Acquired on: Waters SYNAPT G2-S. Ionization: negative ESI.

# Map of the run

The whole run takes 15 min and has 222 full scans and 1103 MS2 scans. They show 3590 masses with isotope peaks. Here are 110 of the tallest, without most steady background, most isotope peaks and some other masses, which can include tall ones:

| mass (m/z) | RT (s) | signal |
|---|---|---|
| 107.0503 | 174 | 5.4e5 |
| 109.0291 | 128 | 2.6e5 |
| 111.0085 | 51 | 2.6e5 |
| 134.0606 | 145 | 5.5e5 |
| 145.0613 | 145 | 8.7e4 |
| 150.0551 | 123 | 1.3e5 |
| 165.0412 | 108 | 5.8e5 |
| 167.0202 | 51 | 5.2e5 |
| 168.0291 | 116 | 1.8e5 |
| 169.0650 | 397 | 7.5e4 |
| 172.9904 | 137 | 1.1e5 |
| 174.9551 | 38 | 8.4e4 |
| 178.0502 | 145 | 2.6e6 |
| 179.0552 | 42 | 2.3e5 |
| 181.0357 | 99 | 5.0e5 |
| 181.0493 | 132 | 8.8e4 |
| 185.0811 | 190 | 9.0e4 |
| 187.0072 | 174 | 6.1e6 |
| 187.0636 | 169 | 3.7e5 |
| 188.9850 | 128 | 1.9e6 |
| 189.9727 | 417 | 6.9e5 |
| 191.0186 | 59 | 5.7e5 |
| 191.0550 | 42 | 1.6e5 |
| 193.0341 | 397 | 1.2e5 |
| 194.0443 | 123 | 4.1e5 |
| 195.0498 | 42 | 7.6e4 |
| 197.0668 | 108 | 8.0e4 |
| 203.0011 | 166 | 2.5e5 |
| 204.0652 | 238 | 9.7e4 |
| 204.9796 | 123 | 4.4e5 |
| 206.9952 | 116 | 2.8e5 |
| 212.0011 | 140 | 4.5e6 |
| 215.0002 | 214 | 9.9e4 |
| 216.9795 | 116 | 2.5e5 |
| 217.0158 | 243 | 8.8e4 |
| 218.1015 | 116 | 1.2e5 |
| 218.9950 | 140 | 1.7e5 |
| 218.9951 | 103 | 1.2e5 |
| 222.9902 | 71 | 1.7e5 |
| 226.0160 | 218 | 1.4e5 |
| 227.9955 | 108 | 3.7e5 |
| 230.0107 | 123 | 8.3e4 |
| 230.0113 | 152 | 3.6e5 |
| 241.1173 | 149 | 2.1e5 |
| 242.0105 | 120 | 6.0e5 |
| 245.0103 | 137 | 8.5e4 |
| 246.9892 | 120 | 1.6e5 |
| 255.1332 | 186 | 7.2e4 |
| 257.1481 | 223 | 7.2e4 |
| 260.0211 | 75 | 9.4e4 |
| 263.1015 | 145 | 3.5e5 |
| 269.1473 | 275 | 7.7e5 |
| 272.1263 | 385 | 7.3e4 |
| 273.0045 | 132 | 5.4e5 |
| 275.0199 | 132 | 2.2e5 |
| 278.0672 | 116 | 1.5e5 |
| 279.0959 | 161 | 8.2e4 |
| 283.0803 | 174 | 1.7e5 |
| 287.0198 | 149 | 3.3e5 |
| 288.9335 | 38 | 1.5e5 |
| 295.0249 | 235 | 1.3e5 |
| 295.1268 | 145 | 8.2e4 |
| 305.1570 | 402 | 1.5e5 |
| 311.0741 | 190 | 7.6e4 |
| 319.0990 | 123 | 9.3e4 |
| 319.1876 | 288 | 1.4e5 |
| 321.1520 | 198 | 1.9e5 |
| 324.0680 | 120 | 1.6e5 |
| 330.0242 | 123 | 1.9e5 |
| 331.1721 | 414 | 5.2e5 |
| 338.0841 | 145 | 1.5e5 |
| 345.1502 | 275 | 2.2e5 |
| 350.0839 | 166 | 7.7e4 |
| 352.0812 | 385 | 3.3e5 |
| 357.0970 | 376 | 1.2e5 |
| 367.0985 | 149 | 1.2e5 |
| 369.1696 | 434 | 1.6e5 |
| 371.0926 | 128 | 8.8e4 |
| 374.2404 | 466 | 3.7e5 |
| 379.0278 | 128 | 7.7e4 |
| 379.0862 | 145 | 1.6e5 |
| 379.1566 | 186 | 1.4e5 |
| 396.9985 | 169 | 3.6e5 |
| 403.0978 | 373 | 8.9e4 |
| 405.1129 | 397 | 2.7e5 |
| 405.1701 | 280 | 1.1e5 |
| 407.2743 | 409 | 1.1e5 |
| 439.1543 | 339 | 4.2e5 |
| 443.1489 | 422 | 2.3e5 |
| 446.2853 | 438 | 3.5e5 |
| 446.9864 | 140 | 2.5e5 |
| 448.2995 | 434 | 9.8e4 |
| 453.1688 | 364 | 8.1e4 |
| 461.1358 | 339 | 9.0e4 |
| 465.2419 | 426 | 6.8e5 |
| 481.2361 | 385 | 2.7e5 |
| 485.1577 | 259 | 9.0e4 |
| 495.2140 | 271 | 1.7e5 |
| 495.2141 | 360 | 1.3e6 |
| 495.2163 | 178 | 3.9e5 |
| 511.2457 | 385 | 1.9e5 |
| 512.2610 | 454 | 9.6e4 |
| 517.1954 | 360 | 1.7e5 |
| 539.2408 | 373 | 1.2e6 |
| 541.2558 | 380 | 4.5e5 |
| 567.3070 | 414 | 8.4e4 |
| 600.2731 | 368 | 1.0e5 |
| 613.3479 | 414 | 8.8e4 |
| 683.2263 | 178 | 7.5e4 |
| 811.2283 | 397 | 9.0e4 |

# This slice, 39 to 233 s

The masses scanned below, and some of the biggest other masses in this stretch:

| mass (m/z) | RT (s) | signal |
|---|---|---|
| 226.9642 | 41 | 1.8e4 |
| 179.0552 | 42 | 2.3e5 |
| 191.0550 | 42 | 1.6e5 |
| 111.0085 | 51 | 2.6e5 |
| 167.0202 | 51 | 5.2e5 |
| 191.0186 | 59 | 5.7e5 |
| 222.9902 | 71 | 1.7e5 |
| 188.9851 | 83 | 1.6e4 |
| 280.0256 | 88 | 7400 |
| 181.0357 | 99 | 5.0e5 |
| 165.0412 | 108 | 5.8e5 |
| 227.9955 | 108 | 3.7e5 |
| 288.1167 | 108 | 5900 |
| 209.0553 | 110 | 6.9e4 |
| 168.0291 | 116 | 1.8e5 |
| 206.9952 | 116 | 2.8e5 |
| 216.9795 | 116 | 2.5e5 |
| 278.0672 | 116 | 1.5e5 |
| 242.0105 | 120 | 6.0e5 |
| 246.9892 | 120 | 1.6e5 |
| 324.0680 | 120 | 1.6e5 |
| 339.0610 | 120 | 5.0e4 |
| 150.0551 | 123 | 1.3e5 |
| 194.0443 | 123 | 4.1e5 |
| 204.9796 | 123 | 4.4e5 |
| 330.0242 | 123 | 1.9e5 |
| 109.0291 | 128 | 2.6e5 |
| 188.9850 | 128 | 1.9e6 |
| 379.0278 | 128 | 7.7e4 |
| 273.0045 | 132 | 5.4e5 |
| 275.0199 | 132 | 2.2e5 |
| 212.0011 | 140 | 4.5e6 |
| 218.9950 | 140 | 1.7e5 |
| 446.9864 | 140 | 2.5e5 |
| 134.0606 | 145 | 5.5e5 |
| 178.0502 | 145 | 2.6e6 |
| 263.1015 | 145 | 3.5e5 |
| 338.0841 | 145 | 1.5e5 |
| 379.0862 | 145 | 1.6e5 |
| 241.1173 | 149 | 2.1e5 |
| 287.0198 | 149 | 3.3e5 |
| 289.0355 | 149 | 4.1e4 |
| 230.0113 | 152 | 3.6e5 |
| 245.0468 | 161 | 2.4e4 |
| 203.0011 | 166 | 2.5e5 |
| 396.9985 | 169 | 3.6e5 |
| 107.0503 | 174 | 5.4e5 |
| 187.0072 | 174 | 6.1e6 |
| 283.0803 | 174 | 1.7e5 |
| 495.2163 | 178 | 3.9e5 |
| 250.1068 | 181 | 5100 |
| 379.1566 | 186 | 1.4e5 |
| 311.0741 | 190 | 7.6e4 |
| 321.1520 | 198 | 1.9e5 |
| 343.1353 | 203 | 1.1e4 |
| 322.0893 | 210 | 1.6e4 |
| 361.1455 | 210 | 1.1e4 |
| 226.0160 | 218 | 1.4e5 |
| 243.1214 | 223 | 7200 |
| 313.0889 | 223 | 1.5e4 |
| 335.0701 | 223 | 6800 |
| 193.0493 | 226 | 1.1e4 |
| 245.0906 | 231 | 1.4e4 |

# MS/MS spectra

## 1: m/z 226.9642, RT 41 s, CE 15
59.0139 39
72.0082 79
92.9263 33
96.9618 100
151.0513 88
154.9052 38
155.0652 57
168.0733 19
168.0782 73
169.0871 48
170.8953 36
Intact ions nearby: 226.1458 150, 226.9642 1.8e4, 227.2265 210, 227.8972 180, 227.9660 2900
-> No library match. No confident formula.

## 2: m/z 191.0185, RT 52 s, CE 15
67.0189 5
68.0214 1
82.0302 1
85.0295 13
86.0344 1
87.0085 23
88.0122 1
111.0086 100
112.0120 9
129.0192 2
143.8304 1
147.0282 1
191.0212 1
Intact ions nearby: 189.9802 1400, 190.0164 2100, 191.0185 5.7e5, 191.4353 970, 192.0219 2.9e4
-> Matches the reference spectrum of Citric acid. Formula C6H8O7, ion [M-H]-, structure O=C(O)CC(O)(CC(=O)O)C(=O)O. Class: Carboxylic acids and derivatives.
Assigned peaks: 191.0212 C6H7O7- (precursor); 129.0192 C5H5O4-; 111.0086 C5H3O3-; 87.0085 C3H3O3-; 85.0295 C4H5O2-; 67.0189 C4H3O-

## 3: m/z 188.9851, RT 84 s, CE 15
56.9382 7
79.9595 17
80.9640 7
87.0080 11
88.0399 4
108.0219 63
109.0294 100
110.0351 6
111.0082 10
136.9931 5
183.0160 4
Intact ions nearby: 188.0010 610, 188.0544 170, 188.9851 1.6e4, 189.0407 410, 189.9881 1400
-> Likely formula C6H6O5S ([M-H]-, ion C6H5O5S-).
Possible structures for C6H6O5S [M-H]- (probability): Quinol sulfate, O=S(=O)(O)Oc1ccc(O)cc1, p=9%; O=S1(=O)OC2C(O)C3=CC1C2O3, p=7%; Dobesilic acid, O=S(=O)(O)c1cc(O)ccc1O, p=4%; 2,3-dihydroxybenzenesulfonic acid, O=S(=O)(O)c1cccc(O)c1O, p=4%; none of these, p=76%
Assigned peaks: 111.0082 C5H3O3-; 109.0294 C6H5O2-; 87.0080 C3H3O3-

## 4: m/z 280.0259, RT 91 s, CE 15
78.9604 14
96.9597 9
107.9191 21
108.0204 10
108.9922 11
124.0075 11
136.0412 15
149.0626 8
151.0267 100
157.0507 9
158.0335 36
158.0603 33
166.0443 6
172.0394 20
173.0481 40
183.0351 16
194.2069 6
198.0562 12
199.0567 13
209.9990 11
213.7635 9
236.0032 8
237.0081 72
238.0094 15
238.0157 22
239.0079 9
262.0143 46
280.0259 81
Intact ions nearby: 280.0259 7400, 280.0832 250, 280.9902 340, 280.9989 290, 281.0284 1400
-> Ion formula probably C10H11NNaO5S-. Another ion of the same compound would help confirm this.
Assigned peaks: 280.0259 C10H11NNaO5S- (precursor); 262.0143 C10H9NNaO4S-; 238.0157 C8H9NNaO4S-; 157.0507 C7H9O4-; 136.0412 C7H6NO2-; 124.0075 C2H6NO3S-; 96.9597 HO4S-

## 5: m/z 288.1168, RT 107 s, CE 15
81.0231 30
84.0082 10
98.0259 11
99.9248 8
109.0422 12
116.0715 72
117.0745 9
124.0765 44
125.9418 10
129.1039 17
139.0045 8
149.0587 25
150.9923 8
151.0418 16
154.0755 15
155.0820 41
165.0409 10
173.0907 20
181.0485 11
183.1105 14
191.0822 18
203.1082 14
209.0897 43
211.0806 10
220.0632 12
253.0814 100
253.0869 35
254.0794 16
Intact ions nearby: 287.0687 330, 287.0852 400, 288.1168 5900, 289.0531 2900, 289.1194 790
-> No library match. No confident formula. Neutral losses: H2O + NH3 to 253.0814.

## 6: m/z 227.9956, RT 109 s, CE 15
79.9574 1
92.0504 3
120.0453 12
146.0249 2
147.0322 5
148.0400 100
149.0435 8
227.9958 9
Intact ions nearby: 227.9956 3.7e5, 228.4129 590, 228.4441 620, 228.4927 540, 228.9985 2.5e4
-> Likely formula C8H7NO5S ([M-H]-, ion C8H6NO5S-).
Possible structures for C8H7NO5S [M-H]- (probability): (2-oxo-1,3-dihydroindol-5-yl) hydrogen sulfate, O=C1Cc2cc(OS(=O)(=O)O)ccc2N1, p=22%; (5-hydroxy-1H-indol-6-yl) hydrogen sulfate, O=S(=O)(O)Oc1cc2[nH]ccc2cc1O, p=7%; O=C1Cc2ccc(OS(=O)(=O)O)cc2N1 (in silico), p=4%; none of these, p=67%
Assigned peaks: 227.9958 C8H6NO5S- (precursor); 148.0400 C8H6NO2-; 120.0453 C7H6NO-

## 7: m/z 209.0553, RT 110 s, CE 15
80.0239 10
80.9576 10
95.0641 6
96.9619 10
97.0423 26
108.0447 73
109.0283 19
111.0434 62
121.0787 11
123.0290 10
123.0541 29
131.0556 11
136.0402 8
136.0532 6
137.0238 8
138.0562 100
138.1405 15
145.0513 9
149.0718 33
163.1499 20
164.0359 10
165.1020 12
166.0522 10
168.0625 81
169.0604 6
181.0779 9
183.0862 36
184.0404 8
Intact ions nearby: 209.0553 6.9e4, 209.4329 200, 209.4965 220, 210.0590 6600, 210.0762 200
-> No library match. No confident formula. Neutral losses: C3H2O3 to 123.0541.

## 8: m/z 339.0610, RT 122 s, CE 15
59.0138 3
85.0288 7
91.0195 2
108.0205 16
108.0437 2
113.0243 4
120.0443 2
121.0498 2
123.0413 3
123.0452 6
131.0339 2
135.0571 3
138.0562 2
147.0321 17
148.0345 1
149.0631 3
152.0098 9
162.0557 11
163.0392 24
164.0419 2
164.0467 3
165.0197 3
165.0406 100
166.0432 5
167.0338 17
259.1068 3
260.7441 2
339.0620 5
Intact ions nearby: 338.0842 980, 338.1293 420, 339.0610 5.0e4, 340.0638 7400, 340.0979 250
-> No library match. Tentative formulas, best first: C15H13F2N2O3S-, score 0.09.

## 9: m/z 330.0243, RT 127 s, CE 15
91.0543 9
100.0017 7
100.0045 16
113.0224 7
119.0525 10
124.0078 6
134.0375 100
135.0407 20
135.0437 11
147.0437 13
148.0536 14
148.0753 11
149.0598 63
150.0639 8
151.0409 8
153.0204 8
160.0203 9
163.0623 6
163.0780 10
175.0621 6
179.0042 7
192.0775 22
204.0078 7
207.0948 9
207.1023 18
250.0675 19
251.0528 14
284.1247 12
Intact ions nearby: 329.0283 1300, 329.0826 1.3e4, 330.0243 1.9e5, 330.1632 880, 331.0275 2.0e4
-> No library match. No confident formula. Neutral losses: SO3 to 250.0675.

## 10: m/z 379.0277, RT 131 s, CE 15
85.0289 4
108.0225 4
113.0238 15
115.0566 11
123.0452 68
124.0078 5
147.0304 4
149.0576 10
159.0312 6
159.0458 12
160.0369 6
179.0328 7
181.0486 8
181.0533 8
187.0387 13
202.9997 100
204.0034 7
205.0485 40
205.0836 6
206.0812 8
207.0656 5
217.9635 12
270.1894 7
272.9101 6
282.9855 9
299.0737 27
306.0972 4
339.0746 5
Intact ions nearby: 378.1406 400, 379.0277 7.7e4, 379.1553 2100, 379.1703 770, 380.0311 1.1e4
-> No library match. Tentative formulas, best first: C10H12N4O10P-, score 0.47. Neutral losses: SO3 to 299.0737.

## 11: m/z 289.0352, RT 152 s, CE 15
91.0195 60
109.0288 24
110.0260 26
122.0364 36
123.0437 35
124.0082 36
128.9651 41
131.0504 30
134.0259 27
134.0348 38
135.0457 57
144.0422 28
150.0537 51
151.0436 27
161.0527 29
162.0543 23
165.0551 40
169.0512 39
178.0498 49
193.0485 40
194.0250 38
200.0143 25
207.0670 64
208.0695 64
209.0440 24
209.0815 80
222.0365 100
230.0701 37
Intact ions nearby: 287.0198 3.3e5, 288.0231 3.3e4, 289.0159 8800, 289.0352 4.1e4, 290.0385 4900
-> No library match. No confident formula.

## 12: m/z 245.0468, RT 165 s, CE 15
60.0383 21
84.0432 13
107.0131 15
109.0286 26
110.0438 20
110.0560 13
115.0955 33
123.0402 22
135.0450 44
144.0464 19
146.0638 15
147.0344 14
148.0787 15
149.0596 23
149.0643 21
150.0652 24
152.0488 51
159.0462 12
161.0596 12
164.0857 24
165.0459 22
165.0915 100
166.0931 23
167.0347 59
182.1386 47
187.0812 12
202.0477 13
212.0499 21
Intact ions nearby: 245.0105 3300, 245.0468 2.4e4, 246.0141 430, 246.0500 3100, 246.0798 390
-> Composition C10H13O5S-; not identified further. This scan alone may not settle the call.

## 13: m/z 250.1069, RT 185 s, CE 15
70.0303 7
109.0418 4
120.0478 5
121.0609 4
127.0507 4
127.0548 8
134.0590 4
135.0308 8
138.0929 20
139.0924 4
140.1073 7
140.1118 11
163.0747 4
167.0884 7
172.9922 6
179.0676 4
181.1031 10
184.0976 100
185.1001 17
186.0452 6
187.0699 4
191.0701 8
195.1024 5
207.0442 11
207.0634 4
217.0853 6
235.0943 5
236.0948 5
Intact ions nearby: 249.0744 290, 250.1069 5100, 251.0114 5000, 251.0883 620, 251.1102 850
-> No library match. Tentative formulas, best first: C13H16NO4-, score 0.60. The first would be C13H17NO4 as [M-H]-. Assuming C13H16NO4-: fragment formulas: 236.0948 C12H14NO4-, 195.1024 C11H15O3-, 191.0701 C11H11O3-, 184.0976 C9H14NO3-, 138.0929 C8H12NO-, 127.0548 C10H7-, 70.0303 C3H4NO-.

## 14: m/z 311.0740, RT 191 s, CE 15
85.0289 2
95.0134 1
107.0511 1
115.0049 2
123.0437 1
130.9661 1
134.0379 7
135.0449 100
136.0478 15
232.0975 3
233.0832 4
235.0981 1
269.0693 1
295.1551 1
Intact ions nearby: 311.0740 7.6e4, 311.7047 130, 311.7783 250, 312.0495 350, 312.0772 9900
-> Likely formula C14H16O8 ([M-H]-, ion C14H15O8-). Likely class: Organooxygen compounds. This scan alone may not settle the call.
Possible structures for C14H16O8 [M-H]- (probability): C=Cc1ccc(OC2OC(C(=O)O)C(O)C(O)C2O)c(O)c1, p=19%; C=Cc1ccc(O)c(OC2OC(C(=O)O)C(O)C(O)C2O)c1 (in silico), p=3%; none of these, p=78%
Assigned peaks: 135.0449 C8H7O2-

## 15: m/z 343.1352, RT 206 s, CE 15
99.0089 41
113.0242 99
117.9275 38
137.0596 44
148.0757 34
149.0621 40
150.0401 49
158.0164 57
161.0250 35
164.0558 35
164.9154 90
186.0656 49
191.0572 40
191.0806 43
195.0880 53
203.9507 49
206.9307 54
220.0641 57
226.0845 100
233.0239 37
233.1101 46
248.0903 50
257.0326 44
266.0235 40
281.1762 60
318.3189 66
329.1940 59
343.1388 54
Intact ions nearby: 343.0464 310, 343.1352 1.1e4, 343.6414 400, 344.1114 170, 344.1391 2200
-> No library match. No confident formula.

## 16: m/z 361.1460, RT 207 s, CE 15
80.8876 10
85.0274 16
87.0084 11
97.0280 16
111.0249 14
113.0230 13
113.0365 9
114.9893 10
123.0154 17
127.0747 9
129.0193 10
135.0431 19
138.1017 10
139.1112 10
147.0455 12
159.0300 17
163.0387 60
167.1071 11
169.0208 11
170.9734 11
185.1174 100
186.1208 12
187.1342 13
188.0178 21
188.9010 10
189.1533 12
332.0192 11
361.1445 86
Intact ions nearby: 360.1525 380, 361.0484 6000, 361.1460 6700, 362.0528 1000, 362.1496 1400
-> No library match. No confident formula. The spectrum may be mixed.

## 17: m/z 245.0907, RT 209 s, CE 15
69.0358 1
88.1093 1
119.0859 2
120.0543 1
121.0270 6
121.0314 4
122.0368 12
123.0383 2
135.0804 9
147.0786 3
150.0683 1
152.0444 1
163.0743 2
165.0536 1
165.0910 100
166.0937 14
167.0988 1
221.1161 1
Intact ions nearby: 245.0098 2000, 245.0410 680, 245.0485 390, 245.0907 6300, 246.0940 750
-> Composition C13H13N2O3-; not identified further.

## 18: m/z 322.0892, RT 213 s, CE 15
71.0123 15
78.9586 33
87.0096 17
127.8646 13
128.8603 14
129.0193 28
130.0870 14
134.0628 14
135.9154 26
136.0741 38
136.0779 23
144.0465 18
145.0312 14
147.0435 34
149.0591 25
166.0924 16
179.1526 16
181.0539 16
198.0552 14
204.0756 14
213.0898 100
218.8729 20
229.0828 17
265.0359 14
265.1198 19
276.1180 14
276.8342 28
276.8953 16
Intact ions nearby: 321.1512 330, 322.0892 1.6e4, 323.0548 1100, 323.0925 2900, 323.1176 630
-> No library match. Tentative formulas, best first: C10H16N3O9-, score 0.11.

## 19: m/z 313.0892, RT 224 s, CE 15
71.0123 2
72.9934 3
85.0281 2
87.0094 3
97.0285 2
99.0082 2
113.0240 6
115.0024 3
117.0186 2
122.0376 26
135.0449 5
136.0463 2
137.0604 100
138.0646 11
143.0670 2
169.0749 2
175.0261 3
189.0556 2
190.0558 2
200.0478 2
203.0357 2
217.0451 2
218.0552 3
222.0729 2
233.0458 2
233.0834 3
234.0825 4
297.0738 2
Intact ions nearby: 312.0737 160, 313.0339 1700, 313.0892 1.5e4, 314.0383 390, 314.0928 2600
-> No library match. No confident formula.

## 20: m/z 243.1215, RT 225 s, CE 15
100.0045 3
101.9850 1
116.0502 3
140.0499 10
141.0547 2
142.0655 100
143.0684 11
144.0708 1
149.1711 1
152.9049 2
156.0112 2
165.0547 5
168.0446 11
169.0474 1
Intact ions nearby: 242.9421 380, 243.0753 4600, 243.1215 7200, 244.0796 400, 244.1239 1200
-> Composition C12H19O5-; not identified further. This scan alone may not settle the call. Some main peaks are unassigned, so the spectrum may be mixed.

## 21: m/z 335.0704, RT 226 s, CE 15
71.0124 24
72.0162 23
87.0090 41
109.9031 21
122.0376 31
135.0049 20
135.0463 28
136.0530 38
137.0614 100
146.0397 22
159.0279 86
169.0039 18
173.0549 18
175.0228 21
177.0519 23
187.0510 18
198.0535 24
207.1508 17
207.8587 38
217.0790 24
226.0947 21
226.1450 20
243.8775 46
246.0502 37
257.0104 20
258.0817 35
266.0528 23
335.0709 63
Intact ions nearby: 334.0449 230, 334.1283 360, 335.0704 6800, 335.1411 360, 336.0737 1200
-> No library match. No confident formula.

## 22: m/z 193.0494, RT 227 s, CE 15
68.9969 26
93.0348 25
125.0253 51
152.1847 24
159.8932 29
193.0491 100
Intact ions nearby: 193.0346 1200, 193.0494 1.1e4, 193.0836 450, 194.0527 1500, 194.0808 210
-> Composition C10H9O4-; not identified further. This scan alone may not settle the call.
Possible structures for C10H10O4 [M-H]- (probability): Scytalone, O=C1CC(O)Cc2cc(O)cc(O)c21, p=22%; none of these, p=78%
Assigned peaks: 193.0491 C10H9O4- (precursor); 125.0253 C6H5O3-; 93.0348 C6H5O-; 68.9969 C3HO2-

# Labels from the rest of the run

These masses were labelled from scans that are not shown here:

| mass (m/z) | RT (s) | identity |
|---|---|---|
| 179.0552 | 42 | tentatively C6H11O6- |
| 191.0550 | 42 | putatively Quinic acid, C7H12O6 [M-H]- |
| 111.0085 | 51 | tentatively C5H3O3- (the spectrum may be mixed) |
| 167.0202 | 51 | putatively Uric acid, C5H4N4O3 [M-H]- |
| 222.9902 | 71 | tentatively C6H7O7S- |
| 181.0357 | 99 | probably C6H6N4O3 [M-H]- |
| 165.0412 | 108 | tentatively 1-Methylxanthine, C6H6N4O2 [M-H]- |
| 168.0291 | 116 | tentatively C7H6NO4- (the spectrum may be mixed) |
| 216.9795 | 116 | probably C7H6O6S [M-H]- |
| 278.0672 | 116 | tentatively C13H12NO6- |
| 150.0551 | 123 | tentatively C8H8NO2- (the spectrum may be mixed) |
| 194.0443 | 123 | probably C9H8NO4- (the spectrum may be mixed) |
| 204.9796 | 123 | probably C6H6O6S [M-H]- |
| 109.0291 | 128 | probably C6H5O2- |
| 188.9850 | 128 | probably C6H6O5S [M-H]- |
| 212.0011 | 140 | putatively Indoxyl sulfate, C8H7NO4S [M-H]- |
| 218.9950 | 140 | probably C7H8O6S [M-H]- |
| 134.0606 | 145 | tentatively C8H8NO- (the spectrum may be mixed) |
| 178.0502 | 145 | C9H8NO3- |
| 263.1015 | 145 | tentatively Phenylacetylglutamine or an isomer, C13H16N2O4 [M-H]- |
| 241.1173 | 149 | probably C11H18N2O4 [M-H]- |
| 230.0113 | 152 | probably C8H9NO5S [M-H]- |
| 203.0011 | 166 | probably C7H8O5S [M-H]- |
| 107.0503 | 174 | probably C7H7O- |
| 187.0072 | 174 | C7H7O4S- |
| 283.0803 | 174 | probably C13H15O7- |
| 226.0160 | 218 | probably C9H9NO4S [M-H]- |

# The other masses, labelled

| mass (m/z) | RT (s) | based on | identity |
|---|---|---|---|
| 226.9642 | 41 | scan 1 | unknown |
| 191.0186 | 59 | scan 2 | putatively Citric acid, C6H8O7 [M-H]- |
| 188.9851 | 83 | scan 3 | probably C6H6O5S [M-H]- |
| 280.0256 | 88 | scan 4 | tentatively C10H11NNaO5S- |
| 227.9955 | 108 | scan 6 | probably C8H7NO5S [M-H]- |
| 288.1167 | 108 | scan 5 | unknown |
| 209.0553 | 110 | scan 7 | unknown |
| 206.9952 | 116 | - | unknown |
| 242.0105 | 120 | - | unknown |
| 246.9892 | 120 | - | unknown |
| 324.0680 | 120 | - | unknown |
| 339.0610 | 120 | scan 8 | unknown |
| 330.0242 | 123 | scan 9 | unknown |
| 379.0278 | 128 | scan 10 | unknown |
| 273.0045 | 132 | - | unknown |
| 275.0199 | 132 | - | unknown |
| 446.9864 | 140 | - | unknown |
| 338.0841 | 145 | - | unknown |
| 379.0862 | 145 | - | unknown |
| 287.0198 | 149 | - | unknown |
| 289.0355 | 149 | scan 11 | unknown |
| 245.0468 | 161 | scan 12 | probably C10H13O5S- |
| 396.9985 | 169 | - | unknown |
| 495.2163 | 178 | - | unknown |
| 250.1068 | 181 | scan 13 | unknown |
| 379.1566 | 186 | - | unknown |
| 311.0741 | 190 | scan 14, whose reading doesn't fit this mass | unknown |
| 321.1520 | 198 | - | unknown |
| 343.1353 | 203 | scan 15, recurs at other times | unknown (perhaps background, or a peak's tail) |
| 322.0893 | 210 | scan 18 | unknown |
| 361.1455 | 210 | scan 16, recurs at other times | unknown (perhaps background, or a peak's tail) |
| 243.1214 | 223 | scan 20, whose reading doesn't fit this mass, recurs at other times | unknown (perhaps background, or a peak's tail) |
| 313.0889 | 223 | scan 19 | unknown |
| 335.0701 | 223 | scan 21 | unknown |
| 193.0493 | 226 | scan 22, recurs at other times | probably C10H9O4- (perhaps background, or a peak's tail) |
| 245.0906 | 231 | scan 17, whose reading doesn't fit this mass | unknown |